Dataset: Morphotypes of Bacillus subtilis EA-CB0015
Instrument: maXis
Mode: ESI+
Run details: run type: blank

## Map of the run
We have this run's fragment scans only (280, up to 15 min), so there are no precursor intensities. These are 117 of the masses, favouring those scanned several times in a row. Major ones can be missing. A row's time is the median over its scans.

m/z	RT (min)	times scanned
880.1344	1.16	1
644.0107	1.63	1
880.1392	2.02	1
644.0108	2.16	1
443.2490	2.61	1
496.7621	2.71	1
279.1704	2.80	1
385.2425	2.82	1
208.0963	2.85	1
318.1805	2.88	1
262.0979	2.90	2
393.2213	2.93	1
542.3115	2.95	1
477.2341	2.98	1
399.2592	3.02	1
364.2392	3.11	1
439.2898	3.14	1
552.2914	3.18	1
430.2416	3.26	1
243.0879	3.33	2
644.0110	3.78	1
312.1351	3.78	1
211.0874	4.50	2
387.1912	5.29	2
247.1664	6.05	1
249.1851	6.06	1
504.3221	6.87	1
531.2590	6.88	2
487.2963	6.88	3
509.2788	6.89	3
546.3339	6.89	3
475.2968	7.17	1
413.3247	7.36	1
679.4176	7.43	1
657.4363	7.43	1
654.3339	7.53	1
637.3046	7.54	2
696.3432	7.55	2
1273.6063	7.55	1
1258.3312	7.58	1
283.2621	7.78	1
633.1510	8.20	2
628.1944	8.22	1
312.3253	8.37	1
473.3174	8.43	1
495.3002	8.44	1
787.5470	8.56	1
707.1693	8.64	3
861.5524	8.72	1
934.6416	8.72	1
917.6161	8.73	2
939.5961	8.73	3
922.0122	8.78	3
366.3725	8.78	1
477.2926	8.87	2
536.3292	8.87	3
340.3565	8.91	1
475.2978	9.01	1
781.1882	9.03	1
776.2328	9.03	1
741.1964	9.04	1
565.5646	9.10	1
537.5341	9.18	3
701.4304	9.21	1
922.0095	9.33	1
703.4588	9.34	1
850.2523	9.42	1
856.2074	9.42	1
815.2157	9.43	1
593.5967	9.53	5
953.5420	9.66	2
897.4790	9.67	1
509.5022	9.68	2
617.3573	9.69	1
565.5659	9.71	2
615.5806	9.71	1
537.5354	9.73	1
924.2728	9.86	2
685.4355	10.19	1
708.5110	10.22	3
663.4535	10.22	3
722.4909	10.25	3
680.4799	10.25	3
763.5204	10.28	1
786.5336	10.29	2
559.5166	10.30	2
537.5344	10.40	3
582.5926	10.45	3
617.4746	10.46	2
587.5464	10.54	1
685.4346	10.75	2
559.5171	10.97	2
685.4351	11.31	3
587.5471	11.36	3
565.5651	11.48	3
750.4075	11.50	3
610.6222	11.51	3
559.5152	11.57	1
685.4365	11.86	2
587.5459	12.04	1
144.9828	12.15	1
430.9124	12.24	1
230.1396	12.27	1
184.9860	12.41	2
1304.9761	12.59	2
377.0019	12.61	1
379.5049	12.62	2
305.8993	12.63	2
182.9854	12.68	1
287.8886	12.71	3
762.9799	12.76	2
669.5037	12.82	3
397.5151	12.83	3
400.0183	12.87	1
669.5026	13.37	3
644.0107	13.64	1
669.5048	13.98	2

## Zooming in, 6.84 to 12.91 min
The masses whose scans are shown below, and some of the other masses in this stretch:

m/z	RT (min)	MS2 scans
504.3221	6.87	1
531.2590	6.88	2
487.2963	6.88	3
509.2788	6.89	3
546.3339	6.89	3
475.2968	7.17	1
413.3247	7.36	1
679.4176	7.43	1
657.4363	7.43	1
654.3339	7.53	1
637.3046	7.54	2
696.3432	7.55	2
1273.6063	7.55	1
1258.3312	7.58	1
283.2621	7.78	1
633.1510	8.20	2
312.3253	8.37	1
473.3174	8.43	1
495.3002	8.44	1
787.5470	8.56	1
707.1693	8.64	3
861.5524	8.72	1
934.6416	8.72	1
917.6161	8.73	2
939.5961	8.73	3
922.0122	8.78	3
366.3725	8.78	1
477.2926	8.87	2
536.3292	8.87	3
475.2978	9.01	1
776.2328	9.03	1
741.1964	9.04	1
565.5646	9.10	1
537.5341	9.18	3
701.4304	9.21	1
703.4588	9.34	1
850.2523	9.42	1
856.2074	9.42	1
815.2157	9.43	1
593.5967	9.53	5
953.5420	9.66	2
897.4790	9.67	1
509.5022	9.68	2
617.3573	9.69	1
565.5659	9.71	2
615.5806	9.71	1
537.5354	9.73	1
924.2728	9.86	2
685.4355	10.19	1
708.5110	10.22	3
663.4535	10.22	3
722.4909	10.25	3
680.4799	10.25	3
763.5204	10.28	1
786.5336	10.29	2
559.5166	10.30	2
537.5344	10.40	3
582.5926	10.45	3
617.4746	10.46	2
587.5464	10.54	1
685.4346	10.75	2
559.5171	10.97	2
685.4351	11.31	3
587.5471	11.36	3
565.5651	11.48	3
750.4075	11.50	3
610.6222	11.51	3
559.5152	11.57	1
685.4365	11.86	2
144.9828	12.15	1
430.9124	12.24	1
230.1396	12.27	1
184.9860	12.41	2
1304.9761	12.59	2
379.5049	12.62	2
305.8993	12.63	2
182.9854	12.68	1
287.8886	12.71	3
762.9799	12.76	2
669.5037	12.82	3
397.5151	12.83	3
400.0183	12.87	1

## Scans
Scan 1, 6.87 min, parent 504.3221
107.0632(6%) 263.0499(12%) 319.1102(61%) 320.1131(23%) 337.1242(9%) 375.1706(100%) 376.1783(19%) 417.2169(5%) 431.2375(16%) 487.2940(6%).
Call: Best ion formula, uncertain: C29H47NO4P+. This ion alone may not settle the call. Estimated probability 0.81.
Peak assignments: 487.2940 C29H44O4P+ (NH3 lost) | 431.2375 C25H36O4P+ (C4H11N lost) | 417.2169 C24H34O4P+ (C5H13N lost) | 375.1706 C21H28O4P+ | 319.1102 C17H20O4P+

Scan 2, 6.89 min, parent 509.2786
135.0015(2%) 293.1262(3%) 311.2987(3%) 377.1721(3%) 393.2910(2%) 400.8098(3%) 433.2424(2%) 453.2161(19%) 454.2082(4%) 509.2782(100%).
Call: Best ion formula, uncertain: C29H43NaO4P+. This ion alone may not settle the call.

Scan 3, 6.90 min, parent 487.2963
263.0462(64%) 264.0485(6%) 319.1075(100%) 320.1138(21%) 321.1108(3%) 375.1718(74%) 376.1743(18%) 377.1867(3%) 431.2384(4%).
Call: [M+H]+ of C29H43O4P; best candidate, uncertain: CC(C)(C)c1cc2c(c(C(C)(C)C)c1)OP(=O)(O)Oc1c(cc(C(C)(C)C)cc1C(C)(C)C)C2. Estimated probability 0.57. Likely class: Organic phosphoric acids and derivatives.
Candidates for C29H43O4P [M+H]+, with the chance of each: CC(C)(C)c1cc2c(c(C(C)(C)C)c1)OP(=O)(O)Oc1c(cc(C(C)(C)C)cc1C(C)(C)C)C2: 0.57 | none of these: 0.43
Peak assignments: 375.1718 C21H28O4P+ | 319.1075 C17H20O4P+ | 263.0462 C13H12O4P+

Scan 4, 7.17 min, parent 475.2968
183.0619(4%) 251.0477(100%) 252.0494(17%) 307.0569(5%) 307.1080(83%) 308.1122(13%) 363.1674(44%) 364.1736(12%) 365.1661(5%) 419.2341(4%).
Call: [M+H]+ of C28H43O4P; best candidate, uncertain: bis(2,4-ditert-butylphenyl) hydrogen phosphate, CC(C)(C)c1ccc(OP(=O)(O)Oc2ccc(C(C)(C)C)cc2C(C)(C)C)c(C(C)(C)C)c1. Estimated probability 0.54. Likely class: Organic phosphoric acids and derivatives. A better scan would help confirm this.
Candidates for C28H43O4P [M+H]+, with the chance of each: bis(2,4-ditert-butylphenyl) hydrogen phosphate, CC(C)(C)c1ccc(OP(=O)(O)Oc2ccc(C(C)(C)C)cc2C(C)(C)C)c(C(C)(C)C)c1: 0.54 | none of these: 0.46
Peak assignments: 307.1080 C16H20O4P+

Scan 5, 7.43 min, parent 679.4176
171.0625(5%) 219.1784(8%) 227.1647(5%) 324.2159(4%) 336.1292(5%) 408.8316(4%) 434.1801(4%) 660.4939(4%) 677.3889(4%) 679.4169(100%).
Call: Ion formula C39H60NaO8+; adduct and structure open. This ion alone may not settle the call.

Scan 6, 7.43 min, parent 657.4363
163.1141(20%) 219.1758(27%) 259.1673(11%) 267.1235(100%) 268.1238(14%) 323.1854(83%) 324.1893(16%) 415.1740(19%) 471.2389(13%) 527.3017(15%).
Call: [M+H]+ of C39H60O8; best candidate, uncertain: CC(C)(C)c1cc(CCC(=O)OCC(CO)(CO)COC(=O)CCc2cc(C(C)(C)C)c(O)c(C(C)(C)C)c2)cc(C(C)(C)C)c1O. Estimated probability 0.63. Likely class: Benzene and substituted derivatives.
Candidates for C39H60O8 [M+H]+, with the chance of each: CC(C)(C)c1cc(CCC(=O)OCC(CO)(CO)COC(=O)CCc2cc(C(C)(C)C)c(O)c(C(C)(C)C)c2)cc(C(C)(C)C)c1O: 0.63 | CC(C)(C)c1cc(CCC(=O)OCC(C)(COC(=O)CCc2cc(C(C)(C)C)c(O)c(C(C)(C)C)c2)C(O)O)cc(C(C)(C)C)c1O: 0.07 | none of these: 0.30
Peak assignments: 527.3017 C31H43O7+ | 471.2389 C27H35O7+ | 415.1740 C23H27O7+ | 323.1854 C18H27O5+ | 267.1235 C14H19O5+ | 219.1758 C15H23O+

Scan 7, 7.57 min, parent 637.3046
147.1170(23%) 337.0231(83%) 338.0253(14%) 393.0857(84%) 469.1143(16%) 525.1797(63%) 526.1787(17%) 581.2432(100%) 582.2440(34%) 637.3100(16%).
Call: Best ion formula, uncertain: C33H51O8P2+. Estimated probability 0.58.
Peak assignments: 637.3100 precursor | 581.2432 C29H43O8P2+ (C4H8 lost) | 525.1797 C25H35O8P2+ | 393.0857 C15H23O8P2+ | 147.1170 C11H15+

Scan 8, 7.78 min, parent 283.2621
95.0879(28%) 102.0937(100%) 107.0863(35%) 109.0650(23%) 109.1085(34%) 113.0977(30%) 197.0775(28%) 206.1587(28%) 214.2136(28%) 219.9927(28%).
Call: Formula: undetermined. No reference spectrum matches.

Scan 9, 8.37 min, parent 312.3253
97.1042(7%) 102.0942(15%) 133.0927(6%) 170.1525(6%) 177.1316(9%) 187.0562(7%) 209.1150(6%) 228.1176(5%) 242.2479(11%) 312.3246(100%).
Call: Best ion formula, uncertain: C20H42NO+. A better scan would help confirm this.

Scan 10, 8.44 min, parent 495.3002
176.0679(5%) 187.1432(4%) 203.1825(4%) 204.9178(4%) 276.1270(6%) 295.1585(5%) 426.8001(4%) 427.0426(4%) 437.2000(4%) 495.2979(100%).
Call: Ion formula C29H45NaO3P+; adduct and structure open. This ion alone may not settle the call.

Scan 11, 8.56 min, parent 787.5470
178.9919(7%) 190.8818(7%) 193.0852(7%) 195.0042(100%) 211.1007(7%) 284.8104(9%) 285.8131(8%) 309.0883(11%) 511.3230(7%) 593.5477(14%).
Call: Likely formula C41H81O10P ([M+Na]+, ion C41H81NaO10P+). A better scan would help confirm this. Estimated probability 0.73.

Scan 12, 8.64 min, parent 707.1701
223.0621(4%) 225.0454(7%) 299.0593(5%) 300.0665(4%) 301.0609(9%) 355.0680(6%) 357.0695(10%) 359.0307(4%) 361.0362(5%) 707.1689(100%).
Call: Likely siloxane background ion. A better scan would help confirm this. Estimated probability 0.93.

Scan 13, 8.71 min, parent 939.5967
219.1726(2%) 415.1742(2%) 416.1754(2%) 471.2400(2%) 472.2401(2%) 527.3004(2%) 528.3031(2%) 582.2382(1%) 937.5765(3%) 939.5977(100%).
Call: Best ion formula, uncertain: C56H84NaO10+. This ion alone may not settle the call. Estimated probability 0.78.
Peak assignments: 939.5977 precursor | 219.1726 C13H24NaO+

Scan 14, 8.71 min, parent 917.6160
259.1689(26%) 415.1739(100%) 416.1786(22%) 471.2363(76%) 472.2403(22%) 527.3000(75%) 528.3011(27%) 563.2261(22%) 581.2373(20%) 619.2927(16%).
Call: [M+H]+ of C56H84O10; best candidate, uncertain: CC(C)(C)c1cc(CCC(=O)OCC(CO)(COC(=O)CCc2cc(C(C)(C)C)c(O)c(C(C)(C)C)c2)COC(=O)CCc2cc(C(C)(C)C)c(O)c(C(C)(C)C)c2)cc(C(C)(C)C)c1O. A better scan would help confirm this. Estimated probability 0.68.
Candidates for C56H84O10 [M+H]+, with the chance of each: CC(C)(C)c1cc(CCC(=O)OCC(CO)(COC(=O)CCc2cc(C(C)(C)C)c(O)c(C(C)(C)C)c2)COC(=O)CCc2cc(C(C)(C)C)c(O)c(C(C)(C)C)c2)cc(C(C)(C)C)c1O: 0.68 | none of these: 0.32
Peak assignments: 619.2927 C36H43O9+ | 581.2373 C32H37O10+ | 563.2261 C32H35O9+ | 527.3000 C31H43O7+ | 259.1689 C17H23O2+

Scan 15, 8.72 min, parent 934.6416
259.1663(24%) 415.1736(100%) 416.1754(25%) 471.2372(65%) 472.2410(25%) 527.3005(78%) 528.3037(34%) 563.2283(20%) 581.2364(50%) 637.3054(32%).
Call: Comes out with scan 14, and the two masses fit one molecule, C56H84O10, as [M+H]+ there and [M+NH4]+ here. [M+NH4]+ of C56H84O10, probably CC(C)(C)c1cc(CCC(=O)OCC(CO)(COC(=O)CCc2cc(C(C)(C)C)c(O)c(C(C)(C)C)c2)COC(=O)CCc2cc(C(C)(C)C)c(O)c(C(C)(C)C)c2)cc(C(C)(C)C)c1O. A better scan would help confirm this. Estimated probability 0.70.
Candidates for C56H84O10 [M+NH4]+, with the chance of each: CC(C)(C)c1cc(CCC(=O)OCC(CO)(COC(=O)CCc2cc(C(C)(C)C)c(O)c(C(C)(C)C)c2)COC(=O)CCc2cc(C(C)(C)C)c(O)c(C(C)(C)C)c2)cc(C(C)(C)C)c1O: 0.70 | none of these: 0.30
Peak assignments: 637.3054 C36H45O10+ | 581.2364 C32H37O10+ | 527.3005 C31H43O7+

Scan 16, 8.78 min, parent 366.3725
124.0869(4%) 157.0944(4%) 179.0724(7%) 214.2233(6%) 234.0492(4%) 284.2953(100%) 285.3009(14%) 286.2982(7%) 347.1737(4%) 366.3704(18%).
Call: Likely N-cyclohexyloctadecanamide, CCCCCCCCCCCCCCCCCC(=O)NC1CCCCC1 or a close isomer (C24H47NO, [M+H]+). A better scan would help confirm this. Estimated probability 0.73.
Peak assignments: 366.3704 precursor | 284.2953 C18H38NO+ (C6H10 lost)

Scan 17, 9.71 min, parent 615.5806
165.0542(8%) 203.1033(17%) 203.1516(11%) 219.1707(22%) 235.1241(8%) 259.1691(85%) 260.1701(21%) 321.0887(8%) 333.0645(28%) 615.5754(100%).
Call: Ion formula C38H76N2NaO2+; adduct and structure open. This ion alone may not settle the call.

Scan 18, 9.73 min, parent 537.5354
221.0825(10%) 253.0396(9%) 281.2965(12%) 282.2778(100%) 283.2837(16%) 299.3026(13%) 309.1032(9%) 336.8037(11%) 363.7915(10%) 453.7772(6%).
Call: Likely formula C34H68N2O2 ([M+H]+, ion C34H69N2O2+). Estimated probability 0.74. Likely class: Fatty Acyls.
Candidates for C34H68N2O2 [M+H]+, with the chance of each: N-[2-(hexadecanoylamino)ethyl]hexadecanamide, CCCCCCCCCCCCCCCC(=O)NCCNC(=O)CCCCCCCCCCCCCCC: 0.39 | 2-hexyl-N-[2-(2-hexyldecanoylamino)ethyl]decanamide, CCCCCCCCC(CCCCCC)C(=O)NCCNC(=O)C(CCCCCC)CCCCCCCC: 0.04 | none of these: 0.57
Peak assignments: 282.2778 C18H36NO+ | 281.2965 C18H37N2+

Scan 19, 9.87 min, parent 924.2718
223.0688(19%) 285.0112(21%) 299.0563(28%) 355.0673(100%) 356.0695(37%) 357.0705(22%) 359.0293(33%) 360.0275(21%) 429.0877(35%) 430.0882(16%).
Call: Likely siloxane background ion. Estimated probability 0.95.

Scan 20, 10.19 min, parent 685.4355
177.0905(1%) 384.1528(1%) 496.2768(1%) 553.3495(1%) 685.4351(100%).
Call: [M+Na]+ of C42H63O4P, probably Tris(2,4-di-tert-butylphenyl)phosphate, CC(C)(C)c1ccc(OP(=O)(Oc2ccc(C(C)(C)C)cc2C(C)(C)C)Oc2ccc(C(C)(C)C)cc2C(C)(C)C)c(C(C)(C)C)c1. Estimated probability 0.75. Likely class: Organic phosphoric acids and derivatives. This ion alone may not settle the call.

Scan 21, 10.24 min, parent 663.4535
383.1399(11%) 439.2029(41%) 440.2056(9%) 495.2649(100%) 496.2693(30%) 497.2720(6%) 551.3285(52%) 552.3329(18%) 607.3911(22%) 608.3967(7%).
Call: Elutes with scan 20, and together they fit one molecule, C42H63O4P, as [M+Na]+ there and [M+H]+ here. [M+H]+ of Tris(2,4-di-tert-butylphenyl)phosphate (C42H63O4P); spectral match. CC(C)(C)c1ccc(OP(=O)(Oc2ccc(C(C)(C)C)cc2C(C)(C)C)Oc2ccc(C(C)(C)C)cc2C(C)(C)C)c(C(C)(C)C)c1. (Organic phosphoric acids and derivatives).
Peak assignments: 607.3911 C38H56O4P+ (C4H8 lost) | 551.3285 C34H48O4P+ | 495.2649 C30H40O4P+ | 439.2029 C26H32O4P+ | 383.1399 C22H24O4P+

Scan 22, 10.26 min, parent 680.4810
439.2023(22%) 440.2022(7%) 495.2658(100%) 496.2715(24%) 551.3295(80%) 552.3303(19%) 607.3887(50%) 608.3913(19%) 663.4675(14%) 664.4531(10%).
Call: Appears at about the same time as scan 20, and together they fit one molecule, C42H63O4P, as [M+Na]+ there and [M+NH4]+ here. [M+NH4]+ of C42H63O4P, probably Tris(2,4-di-tert-butylphenyl)phosphate, CC(C)(C)c1ccc(OP(=O)(Oc2ccc(C(C)(C)C)cc2C(C)(C)C)Oc2ccc(C(C)(C)C)cc2C(C)(C)C)c(C(C)(C)C)c1. Estimated probability 0.78. Likely class: Organic phosphoric acids and derivatives.
Candidates for C42H63O4P [M+NH4]+, with the chance of each: Tris(2,4-di-tert-butylphenyl)phosphate, CC(C)(C)c1ccc(OP(=O)(Oc2ccc(C(C)(C)C)cc2C(C)(C)C)Oc2ccc(C(C)(C)C)cc2C(C)(C)C)c(C(C)(C)C)c1: 0.78 | none of these: 0.22
Peak assignments: 664.4531 C41H63NO4P+ (CH4 lost) | 607.3887 C38H56O4P+ (C4H11N lost) | 551.3295 C34H48O4P+ | 495.2658 C30H40O4P+ | 440.2022 C25H31NO4P+ | 439.2023 C26H32O4P+

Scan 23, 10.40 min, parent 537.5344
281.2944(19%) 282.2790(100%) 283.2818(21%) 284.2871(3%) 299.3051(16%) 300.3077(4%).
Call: [M+H]+ of C34H68N2O2; a weak lead is N-[2-(hexadecanoylamino)ethyl]hexadecanamide, CCCCCCCCCCCCCCCC(=O)NCCNC(=O)CCCCCCCCCCCCCCC or something close to it. Estimated probability 0.68. Likely class: Fatty Acyls.
Peak assignments: 299.3051 C18H39N2O+ | 282.2790 C18H36NO+ | 281.2944 C18H37N2+

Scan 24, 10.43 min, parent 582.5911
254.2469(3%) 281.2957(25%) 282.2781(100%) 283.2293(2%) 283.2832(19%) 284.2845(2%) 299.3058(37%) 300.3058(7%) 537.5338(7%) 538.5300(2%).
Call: Best ion formula, uncertain: C36H76N3O2+. Estimated probability 0.70.
Candidates for C36H72N2O2 [M+NH4]+, with the chance of each: N-[2-(hexadecanoylamino)ethyl]octadecanamide, CCCCCCCCCCCCCCCCCC(=O)NCCNC(=O)CCCCCCCCCCCCCCC: 0.48 | none of these: 0.52
Peak assignments: 537.5338 C34H69N2O2+ (C2H7N lost) | 299.3058 C18H39N2O+ | 282.2781 C18H36NO+ | 281.2957 C18H37N2+

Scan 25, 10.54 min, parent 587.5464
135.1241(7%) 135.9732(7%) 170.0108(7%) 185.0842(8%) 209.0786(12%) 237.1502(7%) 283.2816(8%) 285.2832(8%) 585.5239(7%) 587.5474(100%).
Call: Best ion formula, uncertain: C36H72N2NaO2+. This ion alone may not settle the call.

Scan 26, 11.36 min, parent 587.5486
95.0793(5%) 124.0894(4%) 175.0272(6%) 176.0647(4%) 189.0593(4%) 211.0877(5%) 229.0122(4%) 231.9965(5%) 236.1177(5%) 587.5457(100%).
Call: Best ion formula, uncertain: C36H72N2NaO2+. This ion alone may not settle the call.

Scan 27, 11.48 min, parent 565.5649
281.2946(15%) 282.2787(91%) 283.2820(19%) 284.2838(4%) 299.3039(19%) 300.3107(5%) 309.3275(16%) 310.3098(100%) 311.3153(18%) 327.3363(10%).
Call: Likely N-[2-(hexadecanoylamino)ethyl]octadecanamide, CCCCCCCCCCCCCCCCCC(=O)NCCNC(=O)CCCCCCCCCCCCCCC or a close isomer (C36H72N2O2, [M+H]+). Estimated probability 0.72.
Peak assignments: 327.3363 C20H43N2O+ | 310.3098 C20H40NO+ | 309.3275 C20H41N2+ | 299.3039 C18H39N2O+ | 282.2787 C18H36NO+ | 281.2946 C18H37N2+

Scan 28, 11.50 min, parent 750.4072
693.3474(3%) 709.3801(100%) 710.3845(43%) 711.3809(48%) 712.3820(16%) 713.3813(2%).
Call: Ranked ion formulas (unconfirmed): C39H60NO13+, score 0.11. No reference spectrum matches.

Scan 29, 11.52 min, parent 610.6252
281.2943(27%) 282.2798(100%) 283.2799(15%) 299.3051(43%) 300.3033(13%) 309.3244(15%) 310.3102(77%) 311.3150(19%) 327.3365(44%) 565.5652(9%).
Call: Ranked ion formulas (unconfirmed): C38H80N3O2+, score 0.18. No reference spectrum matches.

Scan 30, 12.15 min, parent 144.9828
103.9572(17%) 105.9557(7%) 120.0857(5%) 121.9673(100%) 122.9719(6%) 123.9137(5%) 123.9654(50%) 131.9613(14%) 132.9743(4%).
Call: Likely inorganic or metal-containing ion. Estimated probability 0.80.

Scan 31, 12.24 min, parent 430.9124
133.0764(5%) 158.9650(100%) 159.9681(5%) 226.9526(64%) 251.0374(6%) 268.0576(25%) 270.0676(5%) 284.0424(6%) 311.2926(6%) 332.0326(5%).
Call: Likely salt cluster ion. Estimated probability 0.91.

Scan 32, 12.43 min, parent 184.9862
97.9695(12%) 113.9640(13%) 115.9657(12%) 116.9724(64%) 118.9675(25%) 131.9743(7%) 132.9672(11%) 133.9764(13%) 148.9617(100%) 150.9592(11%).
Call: Likely inorganic or metal-containing ion. Estimated probability 0.80.

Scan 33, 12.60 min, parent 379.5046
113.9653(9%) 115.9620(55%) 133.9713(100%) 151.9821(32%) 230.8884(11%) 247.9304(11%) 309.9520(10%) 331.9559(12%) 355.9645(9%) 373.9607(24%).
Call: Likely inorganic or metal-containing ion. A better scan would help confirm this. Estimated probability 0.76.

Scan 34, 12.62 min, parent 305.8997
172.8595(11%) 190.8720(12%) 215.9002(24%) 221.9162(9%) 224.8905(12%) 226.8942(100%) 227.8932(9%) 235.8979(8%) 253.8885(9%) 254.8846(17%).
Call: Likely inorganic or metal-containing ion. A better scan would help confirm this. Estimated probability 0.78.

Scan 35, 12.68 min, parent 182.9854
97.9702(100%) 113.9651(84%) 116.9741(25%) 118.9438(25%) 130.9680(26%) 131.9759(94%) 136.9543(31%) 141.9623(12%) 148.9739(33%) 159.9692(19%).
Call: Likely inorganic or metal-containing ion. Estimated probability 0.80.

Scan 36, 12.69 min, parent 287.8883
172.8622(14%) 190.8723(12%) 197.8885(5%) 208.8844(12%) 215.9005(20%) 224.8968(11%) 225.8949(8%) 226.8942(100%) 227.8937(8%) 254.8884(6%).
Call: Likely inorganic or metal-containing ion. Estimated probability 0.80.

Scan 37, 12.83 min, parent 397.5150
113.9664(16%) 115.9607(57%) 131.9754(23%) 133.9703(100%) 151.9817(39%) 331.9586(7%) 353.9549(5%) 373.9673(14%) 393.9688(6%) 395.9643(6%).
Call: Likely inorganic or metal-containing ion. Estimated probability 0.80.

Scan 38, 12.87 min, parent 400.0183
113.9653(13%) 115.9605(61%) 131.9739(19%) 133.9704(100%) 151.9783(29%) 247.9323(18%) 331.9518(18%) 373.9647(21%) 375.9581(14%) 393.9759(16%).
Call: Likely inorganic or metal-containing ion. Estimated probability 0.80.

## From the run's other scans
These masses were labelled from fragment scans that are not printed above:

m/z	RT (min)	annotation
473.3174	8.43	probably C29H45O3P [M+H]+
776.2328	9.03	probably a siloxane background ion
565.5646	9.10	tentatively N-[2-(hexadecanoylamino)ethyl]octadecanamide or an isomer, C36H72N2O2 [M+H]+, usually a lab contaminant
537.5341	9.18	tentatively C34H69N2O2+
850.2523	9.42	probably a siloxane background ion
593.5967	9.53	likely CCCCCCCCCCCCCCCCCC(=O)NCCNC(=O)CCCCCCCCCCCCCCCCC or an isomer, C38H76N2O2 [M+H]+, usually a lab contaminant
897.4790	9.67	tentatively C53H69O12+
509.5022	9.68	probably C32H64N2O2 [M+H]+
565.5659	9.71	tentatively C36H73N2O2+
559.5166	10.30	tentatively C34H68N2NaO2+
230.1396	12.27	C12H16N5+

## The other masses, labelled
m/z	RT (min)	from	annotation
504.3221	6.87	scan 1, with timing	probably [M+NH4]+ of the molecule that gives 487.2963 (C29H43O4P), usually a lab contaminant
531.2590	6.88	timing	probably [M+2Na-H]+ of the molecule that gives 487.2963 (C29H43O4P), usually a lab contaminant
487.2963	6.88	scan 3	tentatively CC(C)(C)c1cc2c(c(C(C)(C)C)c1)OP(=O)(O)Oc1c(cc(C(C)(C)C)cc1C(C)(C)C)C2, C29H43O4P [M+H]+, usually a lab contaminant
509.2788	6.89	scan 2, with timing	probably [M+Na]+ of the molecule that gives 487.2963 (C29H43O4P), usually a lab contaminant
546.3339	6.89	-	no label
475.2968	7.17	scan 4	tentatively bis(2,4-ditert-butylphenyl) hydrogen phosphate, C28H43O4P [M+H]+, usually a lab contaminant
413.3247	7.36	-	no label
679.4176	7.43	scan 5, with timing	probably [M+Na]+ of the molecule that gives 657.4363 (C39H60O8), usually a lab contaminant
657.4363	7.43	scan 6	tentatively CC(C)(C)c1cc(CCC(=O)OCC(CO)(CO)COC(=O)CCc2cc(C(C)(C)C)c(O)c(C(C)(C)C)c2)cc(C(C)(C)C)c1O, C39H60O8 [M+H]+, usually a lab contaminant
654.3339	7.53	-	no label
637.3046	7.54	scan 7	tentatively C33H51O8P2+
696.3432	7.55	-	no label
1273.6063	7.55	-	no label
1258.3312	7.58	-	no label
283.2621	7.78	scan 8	no label
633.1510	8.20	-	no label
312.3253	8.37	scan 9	tentatively C20H42NO+
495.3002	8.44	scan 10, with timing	probably [M+Na]+ of the molecule that gives 473.3174 (C29H45O3P)
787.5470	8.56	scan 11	probably C41H81O10P [M+Na]+
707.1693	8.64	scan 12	probably a siloxane background ion
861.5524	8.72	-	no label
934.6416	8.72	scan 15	likely CC(C)(C)c1cc(CCC(=O)OCC(CO)(COC(=O)CCc2cc(C(C)(C)C)c(O)c(C(C)(C)C)c2)COC(=O)CCc2cc(C(C)(C)C)c(O)c(C(C)(C)C)c2)cc(C(C)(C)C)c1O, C56H84O10 [M+NH4]+, usually a lab contaminant
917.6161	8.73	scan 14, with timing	probably [M+H]+ of the molecule that gives 934.6416 (C56H84O10), usually a lab contaminant
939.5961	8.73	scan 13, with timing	probably [M+Na]+ of the molecule that gives 934.6416 (C56H84O10), usually a lab contaminant
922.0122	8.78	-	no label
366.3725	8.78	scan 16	likely N-cyclohexyloctadecanamide or an isomer, C24H47NO [M+H]+, usually a lab contaminant
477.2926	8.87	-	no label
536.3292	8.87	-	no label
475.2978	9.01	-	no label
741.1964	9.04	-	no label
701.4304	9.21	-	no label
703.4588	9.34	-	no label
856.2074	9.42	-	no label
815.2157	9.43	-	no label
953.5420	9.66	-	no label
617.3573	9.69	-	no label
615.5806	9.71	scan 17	probably C38H76N2NaO2+
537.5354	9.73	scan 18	probably C34H68N2O2 [M+H]+
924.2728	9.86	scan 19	probably a siloxane background ion
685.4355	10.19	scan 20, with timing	probably [M+Na]+ of the molecule that gives 663.4535 (putatively Tris(2,4-di-tert-butylphenyl)phosphate), usually a lab contaminant
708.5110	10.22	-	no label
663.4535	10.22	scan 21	putatively Tris(2,4-di-tert-butylphenyl)phosphate, C42H63O4P [M+H]+, usually a lab contaminant
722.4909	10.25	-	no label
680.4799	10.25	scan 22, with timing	probably [M+NH4]+ of the molecule that gives 663.4535 (putatively Tris(2,4-di-tert-butylphenyl)phosphate), usually a lab contaminant
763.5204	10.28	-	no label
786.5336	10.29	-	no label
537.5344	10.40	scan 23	tentatively N-[2-(hexadecanoylamino)ethyl]hexadecanamide or an isomer, C34H68N2O2 [M+H]+, usually a lab contaminant
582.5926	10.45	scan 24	tentatively C36H76N3O2+
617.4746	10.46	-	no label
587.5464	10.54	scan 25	tentatively C36H72N2NaO2+
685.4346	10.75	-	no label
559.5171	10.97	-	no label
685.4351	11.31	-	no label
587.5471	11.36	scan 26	tentatively C36H72N2NaO2+
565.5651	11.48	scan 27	likely N-[2-(hexadecanoylamino)ethyl]octadecanamide or an isomer, C36H72N2O2 [M+H]+, usually a lab contaminant
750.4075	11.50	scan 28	no label
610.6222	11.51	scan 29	no label
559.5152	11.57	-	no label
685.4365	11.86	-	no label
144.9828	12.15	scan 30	probably an inorganic or metal-containing ion
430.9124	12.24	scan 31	probably a salt cluster ion
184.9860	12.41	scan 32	probably an inorganic or metal-containing ion
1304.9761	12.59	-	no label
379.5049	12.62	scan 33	probably an inorganic or metal-containing ion
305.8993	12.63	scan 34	probably an inorganic or metal-containing ion
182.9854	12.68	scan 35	probably an inorganic or metal-containing ion
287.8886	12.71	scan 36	probably an inorganic or metal-containing ion
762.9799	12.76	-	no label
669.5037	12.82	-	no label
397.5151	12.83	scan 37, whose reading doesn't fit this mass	no label
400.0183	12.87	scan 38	probably an inorganic or metal-containing ion

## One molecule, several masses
- At 6.88 min, 4 masses probably come from one molecule, tentatively CC(C)(C)c1cc2c(c(C(C)(C)C)c1)OP(=O)(O)Oc1c(cc(C(C)(C)C)cc1C(C)(C)C)C2 (C29H43O4P), usually a lab contaminant: 487.2963 [M+H]+, 509.2788 [M+Na]+, 504.3221 [M+NH4]+ and 531.2590 [M+2Na-H]+.
- At 7.43 min, 2 masses probably come from one molecule, tentatively CC(C)(C)c1cc(CCC(=O)OCC(CO)(CO)COC(=O)CCc2cc(C(C)(C)C)c(O)c(C(C)(C)C)c2)cc(C(C)(C)C)c1O (C39H60O8), usually a lab contaminant: 657.4363 [M+H]+ and 679.4176 [M+Na]+.
- At 8.43 min, 2 masses probably come from one molecule, C29H45O3P: 473.3174 [M+H]+ and 495.3002 [M+Na]+.
- At 8.72 min, 3 masses probably come from one molecule, likely CC(C)(C)c1cc(CCC(=O)OCC(CO)(COC(=O)CCc2cc(C(C)(C)C)c(O)c(C(C)(C)C)c2)COC(=O)CCc2cc(C(C)(C)C)c(O)c(C(C)(C)C)c2)cc(C(C)(C)C)c1O (C56H84O10), usually a lab contaminant: 934.6416 [M+NH4]+, 917.6161 [M+H]+ and 939.5961 [M+Na]+.
- At 10.22 min, 3 masses probably come from one molecule, putatively Tris(2,4-di-tert-butylphenyl)phosphate (C42H63O4P), usually a lab contaminant: 663.4535 [M+H]+, 685.4355 [M+Na]+ and 680.4799 [M+NH4]+.